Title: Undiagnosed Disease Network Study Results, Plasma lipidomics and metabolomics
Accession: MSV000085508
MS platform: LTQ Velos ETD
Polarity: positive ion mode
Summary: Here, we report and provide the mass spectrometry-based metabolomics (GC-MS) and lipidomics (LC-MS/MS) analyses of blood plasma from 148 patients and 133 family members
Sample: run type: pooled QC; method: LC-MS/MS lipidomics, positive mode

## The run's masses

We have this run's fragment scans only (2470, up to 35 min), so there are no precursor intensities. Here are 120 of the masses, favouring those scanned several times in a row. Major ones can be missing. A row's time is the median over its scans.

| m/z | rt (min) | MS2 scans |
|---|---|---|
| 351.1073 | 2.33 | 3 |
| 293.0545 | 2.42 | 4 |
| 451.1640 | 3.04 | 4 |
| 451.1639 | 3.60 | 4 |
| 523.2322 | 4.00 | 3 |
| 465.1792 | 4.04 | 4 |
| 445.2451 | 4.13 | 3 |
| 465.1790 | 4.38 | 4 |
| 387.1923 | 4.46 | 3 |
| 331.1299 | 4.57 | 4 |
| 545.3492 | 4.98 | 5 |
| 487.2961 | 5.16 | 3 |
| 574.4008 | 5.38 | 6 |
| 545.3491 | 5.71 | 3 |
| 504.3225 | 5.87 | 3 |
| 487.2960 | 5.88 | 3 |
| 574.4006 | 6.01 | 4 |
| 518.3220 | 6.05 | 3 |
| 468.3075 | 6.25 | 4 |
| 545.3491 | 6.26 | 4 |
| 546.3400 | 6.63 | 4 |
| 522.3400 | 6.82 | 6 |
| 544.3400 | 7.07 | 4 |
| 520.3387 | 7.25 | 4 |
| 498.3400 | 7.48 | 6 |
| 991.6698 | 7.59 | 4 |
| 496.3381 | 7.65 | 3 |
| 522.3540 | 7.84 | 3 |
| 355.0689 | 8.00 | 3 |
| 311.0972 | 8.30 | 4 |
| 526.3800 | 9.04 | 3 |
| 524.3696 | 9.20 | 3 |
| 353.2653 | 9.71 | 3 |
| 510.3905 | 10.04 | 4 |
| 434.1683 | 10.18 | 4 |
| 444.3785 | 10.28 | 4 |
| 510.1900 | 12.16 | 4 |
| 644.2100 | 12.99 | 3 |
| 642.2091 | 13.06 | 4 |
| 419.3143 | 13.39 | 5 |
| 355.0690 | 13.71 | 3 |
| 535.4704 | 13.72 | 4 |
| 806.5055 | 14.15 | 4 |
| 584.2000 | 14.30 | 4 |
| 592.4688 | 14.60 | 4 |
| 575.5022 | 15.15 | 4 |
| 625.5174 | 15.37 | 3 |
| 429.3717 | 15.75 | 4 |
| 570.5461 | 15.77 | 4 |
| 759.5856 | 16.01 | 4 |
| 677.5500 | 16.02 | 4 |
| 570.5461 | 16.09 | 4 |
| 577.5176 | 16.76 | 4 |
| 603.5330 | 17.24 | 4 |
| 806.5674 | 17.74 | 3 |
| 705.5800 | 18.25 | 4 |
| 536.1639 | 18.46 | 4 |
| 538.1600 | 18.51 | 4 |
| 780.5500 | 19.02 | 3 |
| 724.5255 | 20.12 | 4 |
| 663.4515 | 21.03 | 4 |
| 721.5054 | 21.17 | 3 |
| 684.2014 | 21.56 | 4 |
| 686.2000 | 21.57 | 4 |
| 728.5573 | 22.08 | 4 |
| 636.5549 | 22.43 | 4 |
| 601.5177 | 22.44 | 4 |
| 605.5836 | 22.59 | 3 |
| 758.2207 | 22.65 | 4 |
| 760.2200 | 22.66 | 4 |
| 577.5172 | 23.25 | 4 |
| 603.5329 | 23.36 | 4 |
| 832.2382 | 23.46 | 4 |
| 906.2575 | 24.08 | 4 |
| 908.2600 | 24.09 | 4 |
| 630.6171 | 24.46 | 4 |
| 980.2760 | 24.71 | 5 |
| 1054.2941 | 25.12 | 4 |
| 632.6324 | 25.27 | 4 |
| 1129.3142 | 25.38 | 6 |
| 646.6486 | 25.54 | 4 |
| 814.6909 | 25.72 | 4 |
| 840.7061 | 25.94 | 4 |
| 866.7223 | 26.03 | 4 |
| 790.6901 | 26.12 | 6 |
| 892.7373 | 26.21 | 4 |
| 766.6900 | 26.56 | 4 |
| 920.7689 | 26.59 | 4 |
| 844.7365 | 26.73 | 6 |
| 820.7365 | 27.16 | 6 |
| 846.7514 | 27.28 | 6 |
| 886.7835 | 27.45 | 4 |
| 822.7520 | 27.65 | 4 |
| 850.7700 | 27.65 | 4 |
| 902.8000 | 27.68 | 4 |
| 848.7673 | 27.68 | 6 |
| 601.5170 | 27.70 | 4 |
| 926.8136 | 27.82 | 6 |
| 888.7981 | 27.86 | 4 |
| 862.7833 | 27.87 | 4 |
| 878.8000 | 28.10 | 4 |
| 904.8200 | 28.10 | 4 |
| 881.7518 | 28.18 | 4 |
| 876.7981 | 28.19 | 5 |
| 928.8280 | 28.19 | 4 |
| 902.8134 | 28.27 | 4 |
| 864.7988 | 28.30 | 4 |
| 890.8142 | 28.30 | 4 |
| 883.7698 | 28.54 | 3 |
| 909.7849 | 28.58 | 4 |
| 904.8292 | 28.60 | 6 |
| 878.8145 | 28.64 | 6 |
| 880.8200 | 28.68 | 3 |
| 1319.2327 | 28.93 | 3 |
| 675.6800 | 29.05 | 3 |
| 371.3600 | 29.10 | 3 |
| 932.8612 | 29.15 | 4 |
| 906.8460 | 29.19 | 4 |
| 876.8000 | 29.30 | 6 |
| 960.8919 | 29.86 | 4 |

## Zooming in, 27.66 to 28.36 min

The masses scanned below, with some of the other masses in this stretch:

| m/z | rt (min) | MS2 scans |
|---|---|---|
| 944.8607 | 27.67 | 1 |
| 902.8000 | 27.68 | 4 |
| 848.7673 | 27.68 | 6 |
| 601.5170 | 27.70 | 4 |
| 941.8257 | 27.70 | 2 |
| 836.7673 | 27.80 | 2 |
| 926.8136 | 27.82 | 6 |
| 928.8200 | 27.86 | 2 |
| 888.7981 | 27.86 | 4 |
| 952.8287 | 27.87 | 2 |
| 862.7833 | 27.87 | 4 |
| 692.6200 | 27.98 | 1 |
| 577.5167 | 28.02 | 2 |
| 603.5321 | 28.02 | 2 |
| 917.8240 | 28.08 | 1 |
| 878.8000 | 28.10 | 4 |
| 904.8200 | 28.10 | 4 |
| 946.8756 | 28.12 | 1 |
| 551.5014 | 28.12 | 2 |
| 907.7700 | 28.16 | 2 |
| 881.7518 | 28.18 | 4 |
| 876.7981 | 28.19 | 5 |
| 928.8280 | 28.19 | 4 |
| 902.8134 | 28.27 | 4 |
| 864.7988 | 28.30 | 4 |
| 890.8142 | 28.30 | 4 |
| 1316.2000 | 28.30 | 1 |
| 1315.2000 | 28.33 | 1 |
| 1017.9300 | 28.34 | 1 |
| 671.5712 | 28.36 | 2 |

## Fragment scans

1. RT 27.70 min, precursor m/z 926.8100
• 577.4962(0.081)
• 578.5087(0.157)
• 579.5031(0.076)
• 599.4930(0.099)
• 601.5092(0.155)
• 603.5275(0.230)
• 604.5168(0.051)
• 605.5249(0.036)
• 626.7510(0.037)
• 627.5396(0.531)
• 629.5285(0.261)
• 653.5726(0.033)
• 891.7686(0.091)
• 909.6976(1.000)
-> Composition C59H108NO6+; not identified further. A better scan would help confirm this. Much of the strong signal is not assigned to this ion.

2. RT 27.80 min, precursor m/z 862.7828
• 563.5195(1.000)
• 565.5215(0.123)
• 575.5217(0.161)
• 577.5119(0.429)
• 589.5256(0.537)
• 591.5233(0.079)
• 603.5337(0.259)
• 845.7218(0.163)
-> Best ion formula, uncertain: C54H104NO6+.

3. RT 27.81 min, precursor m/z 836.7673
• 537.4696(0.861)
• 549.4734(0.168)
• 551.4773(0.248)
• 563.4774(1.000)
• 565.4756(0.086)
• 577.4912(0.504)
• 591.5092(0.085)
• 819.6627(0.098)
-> Best ion formula, uncertain: C52H102NO6+. Much of the strong signal is not assigned to this ion.

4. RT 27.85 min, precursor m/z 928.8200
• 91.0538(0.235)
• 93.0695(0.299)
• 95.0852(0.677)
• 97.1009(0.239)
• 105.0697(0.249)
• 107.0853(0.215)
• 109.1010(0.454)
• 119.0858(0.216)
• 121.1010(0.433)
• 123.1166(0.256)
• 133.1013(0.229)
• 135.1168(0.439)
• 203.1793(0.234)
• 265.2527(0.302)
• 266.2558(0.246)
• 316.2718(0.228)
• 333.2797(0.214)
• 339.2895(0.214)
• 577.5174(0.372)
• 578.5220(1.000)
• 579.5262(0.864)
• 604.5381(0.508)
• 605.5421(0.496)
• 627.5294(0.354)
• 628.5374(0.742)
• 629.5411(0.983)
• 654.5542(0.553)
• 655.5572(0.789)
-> Composition C59H108NO6+; not identified further. What was isolated is the M+2 isotope of that ion.

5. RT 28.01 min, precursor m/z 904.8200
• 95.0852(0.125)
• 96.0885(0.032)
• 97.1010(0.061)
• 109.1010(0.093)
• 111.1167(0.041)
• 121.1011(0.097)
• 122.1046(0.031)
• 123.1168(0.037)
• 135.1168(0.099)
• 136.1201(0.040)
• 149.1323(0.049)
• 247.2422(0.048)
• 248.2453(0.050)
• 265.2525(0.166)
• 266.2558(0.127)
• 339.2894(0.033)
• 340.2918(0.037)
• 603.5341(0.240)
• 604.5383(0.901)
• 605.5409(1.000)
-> Best ion formula, uncertain: C57H108NO6+. What was isolated is the M+2 isotope of that ion.

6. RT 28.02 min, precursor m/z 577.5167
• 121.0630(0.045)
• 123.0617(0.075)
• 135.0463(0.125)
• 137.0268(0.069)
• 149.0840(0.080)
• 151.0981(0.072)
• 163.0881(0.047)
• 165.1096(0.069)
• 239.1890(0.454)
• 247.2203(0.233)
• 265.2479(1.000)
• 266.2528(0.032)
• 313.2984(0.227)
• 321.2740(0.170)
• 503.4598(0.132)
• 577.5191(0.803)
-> Composition C37H69O4+; not identified further. A better scan would help confirm this. Much of the strong signal is not assigned to this ion.

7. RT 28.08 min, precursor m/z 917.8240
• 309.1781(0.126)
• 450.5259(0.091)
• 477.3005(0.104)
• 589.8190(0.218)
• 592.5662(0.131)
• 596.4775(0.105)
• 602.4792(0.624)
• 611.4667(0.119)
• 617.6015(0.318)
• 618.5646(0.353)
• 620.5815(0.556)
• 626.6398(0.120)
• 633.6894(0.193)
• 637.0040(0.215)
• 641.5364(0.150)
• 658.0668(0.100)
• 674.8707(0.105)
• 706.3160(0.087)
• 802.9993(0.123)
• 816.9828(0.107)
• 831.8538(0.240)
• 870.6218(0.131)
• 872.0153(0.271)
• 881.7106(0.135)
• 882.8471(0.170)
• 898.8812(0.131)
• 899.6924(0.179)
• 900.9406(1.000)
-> Best ion formula, uncertain: C57H109N2O6+. A better scan would help confirm this. Much of the strong signal is not assigned to this ion.

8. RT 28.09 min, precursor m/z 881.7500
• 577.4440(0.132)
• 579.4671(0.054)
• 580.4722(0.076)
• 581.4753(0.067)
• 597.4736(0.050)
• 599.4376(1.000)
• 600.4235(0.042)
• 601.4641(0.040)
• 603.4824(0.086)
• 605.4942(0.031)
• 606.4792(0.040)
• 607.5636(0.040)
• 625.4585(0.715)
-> Composition C55H102NaO6+; not identified further. A better scan would help confirm this. Much of the strong signal is not assigned to this ion.

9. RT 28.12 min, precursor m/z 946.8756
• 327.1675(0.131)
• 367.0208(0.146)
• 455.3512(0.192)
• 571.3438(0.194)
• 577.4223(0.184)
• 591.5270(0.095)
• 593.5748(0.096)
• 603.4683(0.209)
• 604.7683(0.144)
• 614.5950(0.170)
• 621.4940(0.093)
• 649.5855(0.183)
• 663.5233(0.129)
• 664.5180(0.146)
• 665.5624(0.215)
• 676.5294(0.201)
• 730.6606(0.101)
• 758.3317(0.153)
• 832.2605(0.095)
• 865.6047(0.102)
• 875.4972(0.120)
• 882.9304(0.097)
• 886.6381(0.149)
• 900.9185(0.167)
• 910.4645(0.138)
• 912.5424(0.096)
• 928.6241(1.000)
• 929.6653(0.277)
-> Best ion formula, uncertain: C60H116NO6+.

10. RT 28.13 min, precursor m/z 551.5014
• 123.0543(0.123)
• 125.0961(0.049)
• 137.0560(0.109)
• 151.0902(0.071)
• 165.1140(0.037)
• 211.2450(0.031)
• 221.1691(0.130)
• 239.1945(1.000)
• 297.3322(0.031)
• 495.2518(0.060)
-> Composition C35H67O4+; not identified further. A better scan would help confirm this. Much of the strong signal is not assigned to this ion.

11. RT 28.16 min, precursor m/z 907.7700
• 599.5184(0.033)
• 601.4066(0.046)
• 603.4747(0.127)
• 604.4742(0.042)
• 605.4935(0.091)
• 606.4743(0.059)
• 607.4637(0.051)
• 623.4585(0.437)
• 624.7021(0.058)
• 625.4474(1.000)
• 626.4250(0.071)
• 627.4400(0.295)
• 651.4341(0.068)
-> Composition C57H104NaO6+; not identified further. A better scan would help confirm this.

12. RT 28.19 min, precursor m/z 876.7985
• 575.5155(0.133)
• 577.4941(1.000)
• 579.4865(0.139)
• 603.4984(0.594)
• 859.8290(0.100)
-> Best ion formula, uncertain: C55H106NO6+. Much of the strong signal is not assigned to this ion.

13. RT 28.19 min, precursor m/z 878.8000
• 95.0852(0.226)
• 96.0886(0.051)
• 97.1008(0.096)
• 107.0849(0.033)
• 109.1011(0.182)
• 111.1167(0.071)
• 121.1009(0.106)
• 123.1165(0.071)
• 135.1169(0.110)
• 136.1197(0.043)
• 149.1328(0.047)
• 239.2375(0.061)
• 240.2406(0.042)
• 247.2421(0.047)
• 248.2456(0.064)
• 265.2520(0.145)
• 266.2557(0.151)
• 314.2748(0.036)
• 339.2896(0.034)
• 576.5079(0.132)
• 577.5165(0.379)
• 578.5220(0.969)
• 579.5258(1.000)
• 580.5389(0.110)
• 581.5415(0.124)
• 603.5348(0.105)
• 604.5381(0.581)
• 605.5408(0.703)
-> Small ions: 135.1169 C10H15+, 121.1009 C9H13+, 109.1011 C8H13+, 97.1008 C7H13+, 95.0852 C7H11+. Formula: undetermined. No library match.

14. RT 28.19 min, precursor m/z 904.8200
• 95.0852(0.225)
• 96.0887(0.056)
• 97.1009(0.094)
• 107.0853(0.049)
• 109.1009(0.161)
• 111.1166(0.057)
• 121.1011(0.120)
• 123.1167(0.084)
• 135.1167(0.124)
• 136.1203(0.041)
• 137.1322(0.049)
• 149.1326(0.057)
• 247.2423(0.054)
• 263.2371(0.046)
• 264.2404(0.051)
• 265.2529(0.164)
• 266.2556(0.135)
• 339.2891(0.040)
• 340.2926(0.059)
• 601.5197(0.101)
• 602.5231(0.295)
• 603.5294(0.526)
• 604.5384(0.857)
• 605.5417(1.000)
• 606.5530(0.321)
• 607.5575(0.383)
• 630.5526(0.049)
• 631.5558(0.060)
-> Composition C57H108NO6+; not identified further. What was isolated is the M+2 isotope of that ion.

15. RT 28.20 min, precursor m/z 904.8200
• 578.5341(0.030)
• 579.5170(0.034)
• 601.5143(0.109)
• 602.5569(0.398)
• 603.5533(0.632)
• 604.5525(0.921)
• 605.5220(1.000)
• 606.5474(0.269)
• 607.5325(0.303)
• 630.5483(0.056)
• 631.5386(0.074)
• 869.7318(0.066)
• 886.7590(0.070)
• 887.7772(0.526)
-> Best ion formula, uncertain: C57H108NO6+. What was isolated is the M+2 isotope of that ion.

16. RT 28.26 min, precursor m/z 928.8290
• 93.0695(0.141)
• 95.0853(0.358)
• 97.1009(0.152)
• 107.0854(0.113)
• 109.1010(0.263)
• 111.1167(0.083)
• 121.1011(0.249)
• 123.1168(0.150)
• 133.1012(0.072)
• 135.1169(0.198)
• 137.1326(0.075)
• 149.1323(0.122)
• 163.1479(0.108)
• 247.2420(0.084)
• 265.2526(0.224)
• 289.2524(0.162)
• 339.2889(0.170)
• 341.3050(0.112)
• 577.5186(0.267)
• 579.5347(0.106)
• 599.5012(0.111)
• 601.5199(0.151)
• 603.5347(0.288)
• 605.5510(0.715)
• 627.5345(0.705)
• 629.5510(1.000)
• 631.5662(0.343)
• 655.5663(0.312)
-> [M+NH4]+ of TG 56:4, C59H106O6 (rule-based lipid annotation).

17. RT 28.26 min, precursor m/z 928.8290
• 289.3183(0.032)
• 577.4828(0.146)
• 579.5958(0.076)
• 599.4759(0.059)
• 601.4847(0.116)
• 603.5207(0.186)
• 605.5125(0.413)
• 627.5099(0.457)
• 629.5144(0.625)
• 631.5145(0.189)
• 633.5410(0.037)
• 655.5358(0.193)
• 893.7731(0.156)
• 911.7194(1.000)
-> Best ion formula, uncertain: C59H110NO6+. Much of the strong signal is not assigned to this ion.

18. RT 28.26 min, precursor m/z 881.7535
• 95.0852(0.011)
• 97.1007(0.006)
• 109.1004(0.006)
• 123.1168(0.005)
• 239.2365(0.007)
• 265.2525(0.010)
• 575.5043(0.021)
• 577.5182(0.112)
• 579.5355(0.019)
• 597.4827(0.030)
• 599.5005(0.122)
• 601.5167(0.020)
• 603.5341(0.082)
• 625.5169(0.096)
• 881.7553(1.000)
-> Likely formula C55H102O6 ([M+Na]+, ion C55H102NaO6+). (p = 0.94)

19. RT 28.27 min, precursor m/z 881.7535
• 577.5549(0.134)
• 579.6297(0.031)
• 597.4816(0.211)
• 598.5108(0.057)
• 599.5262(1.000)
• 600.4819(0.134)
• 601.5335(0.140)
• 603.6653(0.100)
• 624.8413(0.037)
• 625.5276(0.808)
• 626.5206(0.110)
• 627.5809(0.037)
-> Composition C55H102NaO6+; not identified further. A better scan would help confirm this.

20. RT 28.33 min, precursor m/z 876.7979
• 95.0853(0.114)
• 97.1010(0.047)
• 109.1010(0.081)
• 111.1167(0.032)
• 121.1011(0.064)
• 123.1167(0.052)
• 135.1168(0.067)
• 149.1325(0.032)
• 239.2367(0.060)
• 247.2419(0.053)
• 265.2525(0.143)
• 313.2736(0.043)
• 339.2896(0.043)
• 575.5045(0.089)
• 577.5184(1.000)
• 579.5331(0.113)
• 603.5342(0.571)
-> Elutes with scan 18, and the two masses fit one molecule, C55H102O6, as [M+Na]+ there and [M+NH4]+ here. Assigned product ions: 603.5342 C39H71O4+, 577.5184 C37H69O4+, 265.2525 C18H33O+, 95.0853 C7H11+. triacylglycerol; TG 52:2; C55H102O6; [M+NH4]+. Only the total of carbons and double bonds is known.

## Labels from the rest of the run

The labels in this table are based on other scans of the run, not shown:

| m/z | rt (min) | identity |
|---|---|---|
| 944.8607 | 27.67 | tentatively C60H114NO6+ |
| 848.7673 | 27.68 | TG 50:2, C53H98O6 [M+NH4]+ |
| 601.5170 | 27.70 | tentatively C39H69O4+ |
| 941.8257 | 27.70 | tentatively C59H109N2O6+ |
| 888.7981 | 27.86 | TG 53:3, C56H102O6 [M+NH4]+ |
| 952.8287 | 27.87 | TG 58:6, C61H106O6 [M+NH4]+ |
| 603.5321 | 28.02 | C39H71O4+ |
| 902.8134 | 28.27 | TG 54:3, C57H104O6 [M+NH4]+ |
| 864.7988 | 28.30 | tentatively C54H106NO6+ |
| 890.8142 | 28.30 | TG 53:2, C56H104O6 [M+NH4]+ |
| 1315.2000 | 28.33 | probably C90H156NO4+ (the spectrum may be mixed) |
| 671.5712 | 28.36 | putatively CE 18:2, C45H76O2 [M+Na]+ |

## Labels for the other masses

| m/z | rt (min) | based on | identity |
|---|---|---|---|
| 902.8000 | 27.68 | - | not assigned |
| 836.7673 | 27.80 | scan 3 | tentatively C52H102NO6+ (the spectrum may be mixed) |
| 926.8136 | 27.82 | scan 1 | probably C59H108NO6+ (the spectrum may be mixed) |
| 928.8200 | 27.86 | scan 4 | perhaps an isotope peak of C59H108NO6+ |
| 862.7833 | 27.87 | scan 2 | tentatively C54H104NO6+ |
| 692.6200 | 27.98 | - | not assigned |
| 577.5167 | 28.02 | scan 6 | probably C37H69O4+ (the spectrum may be mixed) |
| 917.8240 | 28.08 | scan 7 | tentatively C57H109N2O6+ (the spectrum may be mixed) |
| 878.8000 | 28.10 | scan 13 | not assigned |
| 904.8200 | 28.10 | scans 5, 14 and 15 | perhaps an isotope peak of C57H108NO6+ |
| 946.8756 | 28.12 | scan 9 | tentatively C60H116NO6+ |
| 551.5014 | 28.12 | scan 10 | probably C35H67O4+ (the spectrum may be mixed) |
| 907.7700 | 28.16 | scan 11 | probably C57H104NaO6+ |
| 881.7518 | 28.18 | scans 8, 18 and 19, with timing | probably [M+Na]+ of the molecule that gives 876.7981 (TG 52:2) |
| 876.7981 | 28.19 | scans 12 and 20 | TG 52:2, C55H102O6 [M+NH4]+ |
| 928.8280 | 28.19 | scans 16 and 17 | TG 56:4, C59H106O6 [M+NH4]+ |
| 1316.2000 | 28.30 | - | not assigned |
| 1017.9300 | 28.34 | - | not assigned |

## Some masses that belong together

- At 28.19 min, 2 masses probably come from one molecule, TG 52:2 (C55H102O6): 876.7981 [M+NH4]+ and 881.7518 [M+Na]+.